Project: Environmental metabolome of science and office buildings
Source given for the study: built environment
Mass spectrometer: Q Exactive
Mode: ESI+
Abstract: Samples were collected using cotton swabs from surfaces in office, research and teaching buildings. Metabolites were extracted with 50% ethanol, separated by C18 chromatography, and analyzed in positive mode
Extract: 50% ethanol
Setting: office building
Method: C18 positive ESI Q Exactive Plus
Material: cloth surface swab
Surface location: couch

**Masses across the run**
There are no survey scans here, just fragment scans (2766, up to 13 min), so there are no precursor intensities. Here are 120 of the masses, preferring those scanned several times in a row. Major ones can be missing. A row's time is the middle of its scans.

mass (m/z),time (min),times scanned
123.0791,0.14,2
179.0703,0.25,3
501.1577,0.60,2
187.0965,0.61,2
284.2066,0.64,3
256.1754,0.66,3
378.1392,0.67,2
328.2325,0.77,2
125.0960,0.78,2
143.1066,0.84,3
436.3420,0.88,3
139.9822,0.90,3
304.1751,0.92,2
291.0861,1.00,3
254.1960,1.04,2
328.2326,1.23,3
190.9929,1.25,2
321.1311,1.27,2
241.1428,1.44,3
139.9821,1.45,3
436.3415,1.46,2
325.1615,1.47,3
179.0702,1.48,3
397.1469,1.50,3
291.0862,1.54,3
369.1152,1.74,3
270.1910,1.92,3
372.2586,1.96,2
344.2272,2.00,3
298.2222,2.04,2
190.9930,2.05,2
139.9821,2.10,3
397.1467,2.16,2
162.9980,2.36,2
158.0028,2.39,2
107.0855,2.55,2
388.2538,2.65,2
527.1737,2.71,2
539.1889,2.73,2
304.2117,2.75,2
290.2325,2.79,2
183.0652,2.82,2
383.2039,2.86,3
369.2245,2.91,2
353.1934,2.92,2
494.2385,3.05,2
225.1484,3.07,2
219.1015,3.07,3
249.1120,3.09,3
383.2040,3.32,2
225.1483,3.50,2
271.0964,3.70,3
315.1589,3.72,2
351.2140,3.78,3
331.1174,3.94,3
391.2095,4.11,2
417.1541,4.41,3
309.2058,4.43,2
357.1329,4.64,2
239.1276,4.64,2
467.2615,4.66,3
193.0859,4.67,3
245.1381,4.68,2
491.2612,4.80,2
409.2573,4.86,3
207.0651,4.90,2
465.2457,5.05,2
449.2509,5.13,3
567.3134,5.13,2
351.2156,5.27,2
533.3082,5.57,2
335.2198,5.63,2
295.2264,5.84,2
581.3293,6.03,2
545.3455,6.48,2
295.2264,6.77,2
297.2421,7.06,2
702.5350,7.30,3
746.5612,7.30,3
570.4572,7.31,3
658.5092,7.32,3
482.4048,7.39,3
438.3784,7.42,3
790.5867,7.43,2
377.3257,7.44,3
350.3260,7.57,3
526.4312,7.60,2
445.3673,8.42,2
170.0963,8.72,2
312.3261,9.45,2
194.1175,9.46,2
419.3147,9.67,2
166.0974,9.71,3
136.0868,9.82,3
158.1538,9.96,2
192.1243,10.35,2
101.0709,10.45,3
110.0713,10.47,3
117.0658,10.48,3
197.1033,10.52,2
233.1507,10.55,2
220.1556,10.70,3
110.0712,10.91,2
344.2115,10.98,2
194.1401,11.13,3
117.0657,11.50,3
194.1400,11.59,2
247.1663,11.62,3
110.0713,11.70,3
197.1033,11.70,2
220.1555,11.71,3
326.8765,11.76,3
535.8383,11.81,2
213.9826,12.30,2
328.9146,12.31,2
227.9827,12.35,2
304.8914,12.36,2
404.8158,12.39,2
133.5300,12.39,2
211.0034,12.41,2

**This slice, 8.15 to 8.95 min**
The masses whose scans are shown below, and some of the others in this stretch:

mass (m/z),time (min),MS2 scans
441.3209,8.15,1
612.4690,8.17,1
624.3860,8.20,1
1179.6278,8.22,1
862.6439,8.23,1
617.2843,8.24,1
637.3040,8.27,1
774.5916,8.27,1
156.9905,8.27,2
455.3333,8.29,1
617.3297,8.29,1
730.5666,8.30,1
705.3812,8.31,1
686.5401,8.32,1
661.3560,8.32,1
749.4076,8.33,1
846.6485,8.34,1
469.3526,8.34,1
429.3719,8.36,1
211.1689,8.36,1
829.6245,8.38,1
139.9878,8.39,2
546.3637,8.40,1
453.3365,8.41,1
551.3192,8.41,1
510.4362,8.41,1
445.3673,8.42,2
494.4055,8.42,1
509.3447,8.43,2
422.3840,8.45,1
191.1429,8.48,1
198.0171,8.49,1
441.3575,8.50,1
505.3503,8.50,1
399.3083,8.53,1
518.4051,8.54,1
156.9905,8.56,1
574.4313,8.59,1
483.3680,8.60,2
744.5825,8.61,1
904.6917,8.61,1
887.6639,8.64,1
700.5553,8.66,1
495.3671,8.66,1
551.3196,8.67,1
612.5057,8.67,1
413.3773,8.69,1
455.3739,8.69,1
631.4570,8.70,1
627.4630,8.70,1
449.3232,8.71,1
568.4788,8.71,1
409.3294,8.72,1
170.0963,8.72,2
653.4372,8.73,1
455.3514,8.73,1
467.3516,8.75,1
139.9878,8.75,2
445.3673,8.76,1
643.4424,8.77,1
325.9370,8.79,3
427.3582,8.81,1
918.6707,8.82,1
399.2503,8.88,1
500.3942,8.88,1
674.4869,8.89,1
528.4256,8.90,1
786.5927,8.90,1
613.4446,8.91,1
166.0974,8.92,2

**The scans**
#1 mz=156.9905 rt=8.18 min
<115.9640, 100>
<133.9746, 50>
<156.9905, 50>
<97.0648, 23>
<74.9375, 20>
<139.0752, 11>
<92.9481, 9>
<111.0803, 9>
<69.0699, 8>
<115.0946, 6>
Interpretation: Likely inorganic or metal-containing ion. A better scan would help confirm this.

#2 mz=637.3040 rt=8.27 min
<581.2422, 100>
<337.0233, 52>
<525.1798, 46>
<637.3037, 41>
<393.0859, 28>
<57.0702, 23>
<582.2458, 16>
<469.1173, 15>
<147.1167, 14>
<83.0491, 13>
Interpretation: Tentative composition C33H51O8P2+.
Annotated peaks: 637.3037: C33H51O8P2+ precursor; 581.2422: C29H43O8P2+ loss of C4H8; 525.1798: C25H35O8P2+ loss of C8H16; 469.1173: C21H27O8P2+ loss of C12H24; 393.0859: C15H23O8P2+; 337.0233: C11H15O8P2+; 147.1167: C11H15+; 83.0491: C5H7O+; 57.0702: C4H9+
Structure candidates for C33H50O8P2 [M+H]+, most likely first: CC(C)(C)c1ccc(OP2(=O)OCC3(CO2)COP(=O)(Oc2ccc(C(C)(C)C)cc2C(C)(C)C)OC3)c(C(C)(C)C)c1 47%; none of these 53%

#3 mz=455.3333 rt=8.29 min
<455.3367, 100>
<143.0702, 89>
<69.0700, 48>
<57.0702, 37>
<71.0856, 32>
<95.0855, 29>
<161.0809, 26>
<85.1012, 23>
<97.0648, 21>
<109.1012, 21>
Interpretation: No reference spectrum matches. No confident formula. Low-mass fragments fit 161.0809 C7H13O4+, 143.0702 C7H11O3+, 109.1012 C8H13+, 97.0648 C6H9O+, 95.0855 C7H11+, 85.1012 C6H13+, 71.0856 C5H11+, 69.0700 C5H9+, 57.0702 C4H9+.

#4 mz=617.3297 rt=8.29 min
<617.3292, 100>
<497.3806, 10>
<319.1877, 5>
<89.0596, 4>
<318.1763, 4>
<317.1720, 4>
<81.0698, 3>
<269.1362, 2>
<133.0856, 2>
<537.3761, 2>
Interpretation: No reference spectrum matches. No confident formula. Low-mass fragments fit 133.0856 C6H13O3+, 89.0596 C4H9O2+, 81.0698 C6H9+.

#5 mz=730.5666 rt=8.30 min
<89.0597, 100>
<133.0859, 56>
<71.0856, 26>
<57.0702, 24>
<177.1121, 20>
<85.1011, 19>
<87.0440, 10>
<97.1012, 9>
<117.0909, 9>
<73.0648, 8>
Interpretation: Tentative composition C37H80NO12+.
Annotated peaks: 177.1121: C8H17O4+; 133.0859: C6H13O3+; 117.0909: C6H13O2+; 97.1012: C7H13+; 89.0597: C4H9O2+; 87.0440: C4H7O2+; 85.1011: C6H13+; 73.0648: C4H9O+; 71.0856: C5H11+; 57.0702: C4H9+
Structure candidates for C37H76O12 [M+NH4]+, most likely first: CCCCCCCCCCCCCCCOCCOCCOCCOCCOCCOCCOCCOCCOCCOCCOCCO 50%; none of these 50%

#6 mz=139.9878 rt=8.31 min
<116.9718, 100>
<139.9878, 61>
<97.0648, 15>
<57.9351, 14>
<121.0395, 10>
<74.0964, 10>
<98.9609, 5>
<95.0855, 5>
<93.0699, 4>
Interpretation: Likely inorganic or metal-containing ion. A better scan would help confirm this.

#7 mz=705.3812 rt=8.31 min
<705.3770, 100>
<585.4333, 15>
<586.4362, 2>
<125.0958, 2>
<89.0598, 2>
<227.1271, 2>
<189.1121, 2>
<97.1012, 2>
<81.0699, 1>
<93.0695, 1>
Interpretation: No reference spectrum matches. No confident formula. Low-mass fragments fit 125.0958 C8H13O+, 97.1012 C7H13+, 93.0695 C7H9+, 89.0598 C4H9O2+, 81.0699 C6H9+.

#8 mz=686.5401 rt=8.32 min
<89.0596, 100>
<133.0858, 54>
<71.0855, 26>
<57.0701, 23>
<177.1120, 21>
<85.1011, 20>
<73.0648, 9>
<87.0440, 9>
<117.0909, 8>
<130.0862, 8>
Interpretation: Tentatively CCCCCCCCCCCCCCCOCCOCCOCCOCCOCCOCCOCCOCCOCCOCCO or a related isomer (C35H72O11, [M+NH4]+). Class: Organooxygen compounds.
Annotated peaks: 177.1120: C8H17O4+; 133.0858: C6H13O3+; 117.0909: C6H13O2+; 89.0596: C4H9O2+; 87.0440: C4H7O2+; 85.1011: C6H13+; 73.0648: C4H9O+; 71.0855: C5H11+; 57.0701: C4H9+
Structure candidates for C35H72O11 [M+NH4]+, most likely first: CCCCCCCCCCCCCCCOCCOCCOCCOCCOCCOCCOCCOCCOCCOCCO 40%; none of these 60%

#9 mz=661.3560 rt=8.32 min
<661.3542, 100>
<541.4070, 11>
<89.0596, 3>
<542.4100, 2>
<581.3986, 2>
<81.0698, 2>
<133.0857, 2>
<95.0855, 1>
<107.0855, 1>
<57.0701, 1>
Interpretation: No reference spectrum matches. No confident formula. Neutral losses: SO3 to 581.3986. Low-mass fragments fit 133.0857 C6H13O3+, 107.0855 C8H11+, 95.0855 C7H11+, 89.0596 C4H9O2+, 81.0698 C6H9+, 57.0701 C4H9+.

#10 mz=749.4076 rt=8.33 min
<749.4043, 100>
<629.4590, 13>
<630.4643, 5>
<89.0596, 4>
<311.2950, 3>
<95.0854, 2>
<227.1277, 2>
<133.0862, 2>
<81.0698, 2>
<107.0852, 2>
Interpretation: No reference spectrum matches. No confident formula. Low-mass fragments fit 133.0862 C6H13O3+, 107.0852 C8H11+, 95.0854 C7H11+, 89.0596 C4H9O2+, 81.0698 C6H9+.

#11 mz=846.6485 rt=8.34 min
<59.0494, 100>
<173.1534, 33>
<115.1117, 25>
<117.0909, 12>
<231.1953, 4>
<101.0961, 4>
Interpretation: Ion C43H92NO14+, likely [M+NH4]+ of C43H88O14; structure open. Class: Organooxygen compounds. A better scan would help confirm this.
Annotated peaks: 231.1953: C13H27O3+; 173.1534: C10H21O2+; 117.0909: C6H13O2+; 115.1117: C7H15O+; 59.0494: C3H7O+
Structure candidates for C43H88O14 [M+NH4]+, most likely first: CCCCCCCCCCCCOCC(C)OCC(C)OCC(C)OCC(C)OCC(C)OCCOCCOCCOCCOCCOCCOCCOCCO (in silico) 10%; none of these 90%

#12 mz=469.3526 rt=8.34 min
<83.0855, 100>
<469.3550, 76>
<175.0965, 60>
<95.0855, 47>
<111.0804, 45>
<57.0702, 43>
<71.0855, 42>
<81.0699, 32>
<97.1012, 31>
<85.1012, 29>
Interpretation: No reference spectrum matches. Formula candidates: C27H49O6+ 0.88. If right, neutral C27H48O6, [M+H]+. Under C27H49O6+: fragments: 175.0965 C8H15O4+, 111.0804 C7H11O+, 97.1012 C7H13+, 95.0855 C7H11+, 85.1012 C6H13+, 83.0855 C6H11+, 81.0699 C6H9+, 71.0855 C5H11+, 57.0702 C4H9+.

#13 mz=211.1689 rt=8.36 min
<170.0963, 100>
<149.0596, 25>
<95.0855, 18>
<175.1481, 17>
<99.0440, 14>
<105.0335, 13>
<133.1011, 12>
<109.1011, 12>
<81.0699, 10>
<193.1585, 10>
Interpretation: Ion C13H23O2+, likely [M+H]+ of C13H22O2; structure open. Some main peaks are unassigned, so the spectrum may be mixed.

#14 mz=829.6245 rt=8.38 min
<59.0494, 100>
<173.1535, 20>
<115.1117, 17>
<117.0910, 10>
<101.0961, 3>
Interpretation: Appears at about the same time as scan 11, and the two masses fit one molecule, C43H88O14, as [M+NH4]+ there and [M+H]+ here. That would make the ion C43H89O14+.
Annotated peaks: 173.1535: C10H21O2+; 117.0910: C6H13O2+; 115.1117: C7H15O+; 59.0494: C3H7O+

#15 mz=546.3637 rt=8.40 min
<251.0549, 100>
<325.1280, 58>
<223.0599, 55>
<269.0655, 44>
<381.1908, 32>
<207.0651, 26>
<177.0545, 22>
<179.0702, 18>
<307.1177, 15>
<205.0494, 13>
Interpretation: Ion C28H52NO9+, likely [M+NH4]+ of C28H48O9; structure open.
Annotated peaks: 269.0655: C12H13O7+; 251.0549: C12H11O6+; 223.0599: C11H11O5+; 207.0651: C11H11O4+; 205.0494: C11H9O4+; 179.0702: C10H11O3+; 177.0545: C10H9O3+

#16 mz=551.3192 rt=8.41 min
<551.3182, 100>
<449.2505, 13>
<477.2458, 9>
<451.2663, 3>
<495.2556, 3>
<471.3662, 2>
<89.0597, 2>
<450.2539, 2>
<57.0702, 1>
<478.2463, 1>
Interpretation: Elutes with scan 15, and together they fit one molecule, C28H48O9, as [M+NH4]+ there and [M+Na]+ here. The ion is then C28H48NaO9+.
Annotated peaks: 551.3182: C28H48NaO9+ precursor; 495.2556: C24H40NaO9+ loss of C4H8; 477.2458: C24H38NaO8+ loss of C4H10O; 451.2663: C23H40NaO7+ loss of C5H8O2; 449.2505: C23H38NaO7+ loss of C5H10O2; 89.0597: C4H9O2+; 57.0702: C4H9+

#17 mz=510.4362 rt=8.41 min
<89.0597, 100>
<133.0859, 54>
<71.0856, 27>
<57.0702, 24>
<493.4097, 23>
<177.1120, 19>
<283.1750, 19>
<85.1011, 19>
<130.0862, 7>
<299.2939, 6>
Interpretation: Tentatively CCCCCCCCCCCCCCCOCCOCCOCCOCCOCCOCCO or a related isomer (C27H56O7, [M+NH4]+). Class: Organooxygen compounds.
Annotated peaks: 493.4097: C27H57O7+ loss of NH3; 283.1750: C12H27O7+; 85.1011: C6H13+; 71.0856: C5H11+; 57.0702: C4H9+

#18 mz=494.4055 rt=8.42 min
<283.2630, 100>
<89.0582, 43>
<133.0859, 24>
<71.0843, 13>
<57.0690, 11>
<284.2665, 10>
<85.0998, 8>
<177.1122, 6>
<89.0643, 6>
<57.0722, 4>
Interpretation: Ion formula C26H56NO7+; adduct and structure open. A better scan would help confirm this. Some main peaks are unassigned, so the spectrum may be mixed.

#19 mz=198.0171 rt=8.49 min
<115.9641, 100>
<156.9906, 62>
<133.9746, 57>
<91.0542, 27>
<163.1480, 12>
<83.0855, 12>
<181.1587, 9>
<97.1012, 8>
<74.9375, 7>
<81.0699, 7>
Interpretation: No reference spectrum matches. No confident formula.

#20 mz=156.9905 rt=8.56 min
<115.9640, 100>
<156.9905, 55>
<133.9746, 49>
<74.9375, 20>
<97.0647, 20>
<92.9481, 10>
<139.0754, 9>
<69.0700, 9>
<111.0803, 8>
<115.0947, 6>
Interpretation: Likely inorganic or metal-containing ion. A better scan would help confirm this.

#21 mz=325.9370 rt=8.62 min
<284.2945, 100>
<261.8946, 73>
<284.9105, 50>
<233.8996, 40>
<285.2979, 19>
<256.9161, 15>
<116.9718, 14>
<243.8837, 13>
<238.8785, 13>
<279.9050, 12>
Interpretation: Likely inorganic or metal-containing ion.

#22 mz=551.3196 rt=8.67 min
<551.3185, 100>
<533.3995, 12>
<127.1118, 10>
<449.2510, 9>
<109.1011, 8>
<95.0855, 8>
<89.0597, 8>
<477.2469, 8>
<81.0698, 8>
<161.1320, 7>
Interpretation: Tentative composition C28H48NaO9+. A better scan would help confirm this.
Annotated peaks: 551.3185: C28H48NaO9+ precursor; 477.2469: C24H38NaO8+ loss of C4H10O; 449.2510: C23H38NaO7+ loss of C5H10O2; 161.1320: C12H17+; 127.1118: C8H15O+; 109.1011: C8H13+; 95.0855: C7H11+; 89.0597: C4H9O2+; 81.0698: C6H9+

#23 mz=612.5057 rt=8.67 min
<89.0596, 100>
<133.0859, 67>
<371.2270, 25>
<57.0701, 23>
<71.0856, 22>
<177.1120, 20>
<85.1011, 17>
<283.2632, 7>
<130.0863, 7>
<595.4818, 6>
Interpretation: Ion C32H70NO9+, likely [M+NH4]+ of C32H66O9; structure open.
Annotated peaks: 371.2270: C16H35O9+; 283.2632: C18H35O2+; 85.1011: C6H13+; 71.0856: C5H11+; 57.0701: C4H9+
Structure candidates for C32H66O9 [M+NH4]+, most likely first: CCCCCCCCCCCCCCCCOCCOCCOCCOCCOCCOCCOCCOCCO 43%; none of these 57%

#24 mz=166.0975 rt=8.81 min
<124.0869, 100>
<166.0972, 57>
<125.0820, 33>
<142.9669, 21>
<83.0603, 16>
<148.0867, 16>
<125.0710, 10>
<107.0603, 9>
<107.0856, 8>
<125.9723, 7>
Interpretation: Ion C8H12N3O+, likely [M+H]+ of C8H11N3O; structure open.
Annotated peaks: 166.0972: C8H12N3O+ precursor; 148.0867: C8H10N3+ loss of H2O; 125.0710: C6H9N2O+ loss of C2H3N; 124.0869: C6H10N3+ loss of C2H2O; 107.0603: C6H7N2+ loss of C2H5NO; 83.0603: C4H7N2+ loss of C4H5NO
Structure candidates for C8H11N3O [M+H]+, most likely first: N-(2,5-dimethylpyrimidin-4-yl)acetamide, CC(=O)Nc1nc(C)ncc1C (in silico) 9%; CC(=O)Nc1cnc(C)nc1C (in silico) 4%; CC(=O)Nc1nc(C)cnc1C (in silico) 4%; none of these 83%

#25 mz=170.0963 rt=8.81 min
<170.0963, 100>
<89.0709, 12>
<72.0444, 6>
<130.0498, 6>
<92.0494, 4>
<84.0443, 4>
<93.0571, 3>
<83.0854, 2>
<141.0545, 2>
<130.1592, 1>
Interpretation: Ion formula C12H12N+; adduct and structure open.

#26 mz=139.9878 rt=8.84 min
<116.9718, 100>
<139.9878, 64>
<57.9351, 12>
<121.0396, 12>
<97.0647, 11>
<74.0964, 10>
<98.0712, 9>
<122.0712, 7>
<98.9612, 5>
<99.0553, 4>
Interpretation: Reads as nickel adduct ion (NiC4H6N2+).

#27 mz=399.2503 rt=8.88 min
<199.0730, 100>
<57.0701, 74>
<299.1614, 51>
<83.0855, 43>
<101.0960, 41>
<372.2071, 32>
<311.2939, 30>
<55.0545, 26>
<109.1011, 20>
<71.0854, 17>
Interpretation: Tentatively Tri(butoxyethyl)phosphate, CCCCOCCOP(=O)(OCCOCCCC)OCCOCCCC (C18H39O7P, [M+H]+).
Annotated peaks: 299.1614: C12H28O6P+ loss of C6H12O; 199.0730: C6H16O5P+; 109.1011: C8H13+; 101.0960: C6H13O+; 83.0855: C6H11+; 71.0854: C5H11+; 57.0701: C4H9+; 55.0545: C4H7+
Structure candidates for C18H39O7P [M+H]+, most likely first: Tri(butoxyethyl)phosphate, CCCCOCCOP(=O)(OCCOCCCC)OCCOCCCC 66%; tris[2-(2-methylpropoxy)ethyl] phosphate, CC(C)COCCOP(=O)(OCCOCC(C)C)OCCOCC(C)C 3%; tris(2-butan-2-yloxyethyl) phosphate, CCC(C)OCCOP(=O)(OCCOC(C)CC)OCCOC(C)CC 3%; none of these 28%

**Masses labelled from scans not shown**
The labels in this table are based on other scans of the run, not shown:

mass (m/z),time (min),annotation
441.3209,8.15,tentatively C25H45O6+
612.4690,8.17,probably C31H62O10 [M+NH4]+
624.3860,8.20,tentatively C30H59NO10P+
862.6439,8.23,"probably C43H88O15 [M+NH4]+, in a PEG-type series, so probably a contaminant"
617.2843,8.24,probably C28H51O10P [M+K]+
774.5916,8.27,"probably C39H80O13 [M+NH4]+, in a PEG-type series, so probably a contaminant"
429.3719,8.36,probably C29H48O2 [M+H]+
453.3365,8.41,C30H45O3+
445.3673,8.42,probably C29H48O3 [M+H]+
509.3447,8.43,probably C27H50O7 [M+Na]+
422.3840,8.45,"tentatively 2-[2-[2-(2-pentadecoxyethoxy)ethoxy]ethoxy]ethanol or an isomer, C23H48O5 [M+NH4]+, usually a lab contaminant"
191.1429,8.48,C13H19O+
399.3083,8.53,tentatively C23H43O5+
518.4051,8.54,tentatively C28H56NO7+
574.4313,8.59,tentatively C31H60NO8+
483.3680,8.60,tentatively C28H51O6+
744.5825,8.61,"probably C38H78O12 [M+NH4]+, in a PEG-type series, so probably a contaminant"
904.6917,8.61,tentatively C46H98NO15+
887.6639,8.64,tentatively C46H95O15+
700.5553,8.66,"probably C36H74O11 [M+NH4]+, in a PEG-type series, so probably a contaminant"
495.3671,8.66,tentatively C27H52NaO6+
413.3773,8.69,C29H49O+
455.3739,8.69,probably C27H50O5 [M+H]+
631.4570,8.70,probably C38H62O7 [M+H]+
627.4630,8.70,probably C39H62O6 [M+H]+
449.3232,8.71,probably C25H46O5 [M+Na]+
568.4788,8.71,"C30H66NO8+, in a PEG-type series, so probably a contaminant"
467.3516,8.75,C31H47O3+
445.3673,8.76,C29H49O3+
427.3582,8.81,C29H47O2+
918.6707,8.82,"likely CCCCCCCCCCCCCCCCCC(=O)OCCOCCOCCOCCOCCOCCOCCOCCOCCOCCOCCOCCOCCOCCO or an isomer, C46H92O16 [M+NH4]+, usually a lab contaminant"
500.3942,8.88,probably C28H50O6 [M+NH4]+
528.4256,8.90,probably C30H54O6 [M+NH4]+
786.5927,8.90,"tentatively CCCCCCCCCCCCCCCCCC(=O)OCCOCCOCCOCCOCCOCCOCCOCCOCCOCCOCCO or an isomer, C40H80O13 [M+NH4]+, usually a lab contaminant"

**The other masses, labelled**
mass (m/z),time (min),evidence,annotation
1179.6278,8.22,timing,probably [2M+Na]+ of the molecule that gives 617.2843 (C28H51O10P)
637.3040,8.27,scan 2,tentatively C33H51O8P2+
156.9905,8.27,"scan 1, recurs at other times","probably an inorganic or metal-containing ion (perhaps background, or a peak's tail)"
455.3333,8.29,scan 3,unknown
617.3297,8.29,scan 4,unknown
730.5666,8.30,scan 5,"tentatively C37H80NO12+, in a PEG-type series, so probably a contaminant"
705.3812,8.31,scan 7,unknown
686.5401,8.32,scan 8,"tentatively CCCCCCCCCCCCCCCOCCOCCOCCOCCOCCOCCOCCOCCOCCOCCO or an isomer, C35H72O11 [M+NH4]+, usually a lab contaminant"
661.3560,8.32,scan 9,unknown
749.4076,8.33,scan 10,unknown
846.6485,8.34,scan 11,probably C43H88O14 [M+NH4]+
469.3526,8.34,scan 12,unknown
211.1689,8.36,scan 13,probably C13H22O2 [M+H]+ (the spectrum may be mixed)
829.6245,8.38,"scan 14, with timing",probably [M+H]+ of the molecule that gives 846.6485 (C43H88O14)
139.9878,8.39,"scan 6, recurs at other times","probably an inorganic or metal-containing ion (perhaps background, or a peak's tail)"
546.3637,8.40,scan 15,probably C28H48O9 [M+NH4]+
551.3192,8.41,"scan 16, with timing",probably [M+Na]+ of the molecule that gives 546.3637 (C28H48O9)
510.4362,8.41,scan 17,"tentatively CCCCCCCCCCCCCCCOCCOCCOCCOCCOCCOCCO or an isomer, C27H56O7 [M+NH4]+, usually a lab contaminant"
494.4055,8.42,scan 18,probably C26H56NO7+ (the spectrum may be mixed)
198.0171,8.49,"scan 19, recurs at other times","unknown (perhaps background, or a peak's tail)"
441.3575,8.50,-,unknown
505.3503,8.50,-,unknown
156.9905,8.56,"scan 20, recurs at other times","probably an inorganic or metal-containing ion (perhaps background, or a peak's tail)"
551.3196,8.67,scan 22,tentatively C28H48NaO9+
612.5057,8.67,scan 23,"probably C32H66O9 [M+NH4]+, in a PEG-type series, so probably a contaminant"
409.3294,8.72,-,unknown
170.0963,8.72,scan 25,probably C12H12N+
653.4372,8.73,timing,probably [M+Na]+ of the molecule that gives 631.4570 (C38H62O7)
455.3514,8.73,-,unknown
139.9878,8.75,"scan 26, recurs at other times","probably a nickel adduct ion (perhaps background, or a peak's tail)"
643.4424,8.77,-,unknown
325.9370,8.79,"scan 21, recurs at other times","probably an inorganic or metal-containing ion (perhaps background, or a peak's tail)"
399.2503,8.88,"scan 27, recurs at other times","tentatively Tri(butoxyethyl)phosphate, C18H39O7P [M+H]+, usually a lab contaminant (perhaps background, or a peak's tail)"
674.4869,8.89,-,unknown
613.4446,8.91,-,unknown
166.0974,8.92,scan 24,probably C8H11N3O [M+H]+

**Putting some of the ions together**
- At 8.24 min, 2 masses probably come from one molecule, C28H51O10P: 617.2843 [M+K]+ and 1179.6278 [2M+Na]+.
- At 8.34 min, 2 masses probably come from one molecule, C43H88O14: 846.6485 [M+NH4]+ and 829.6245 [M+H]+.
- At 8.40 min, 2 masses probably come from one molecule, C28H48O9: 546.3637 [M+NH4]+ and 551.3192 [M+Na]+.
- At 8.70 min, 2 masses probably come from one molecule, C38H62O7: 631.4570 [M+H]+ and 653.4372 [M+Na]+.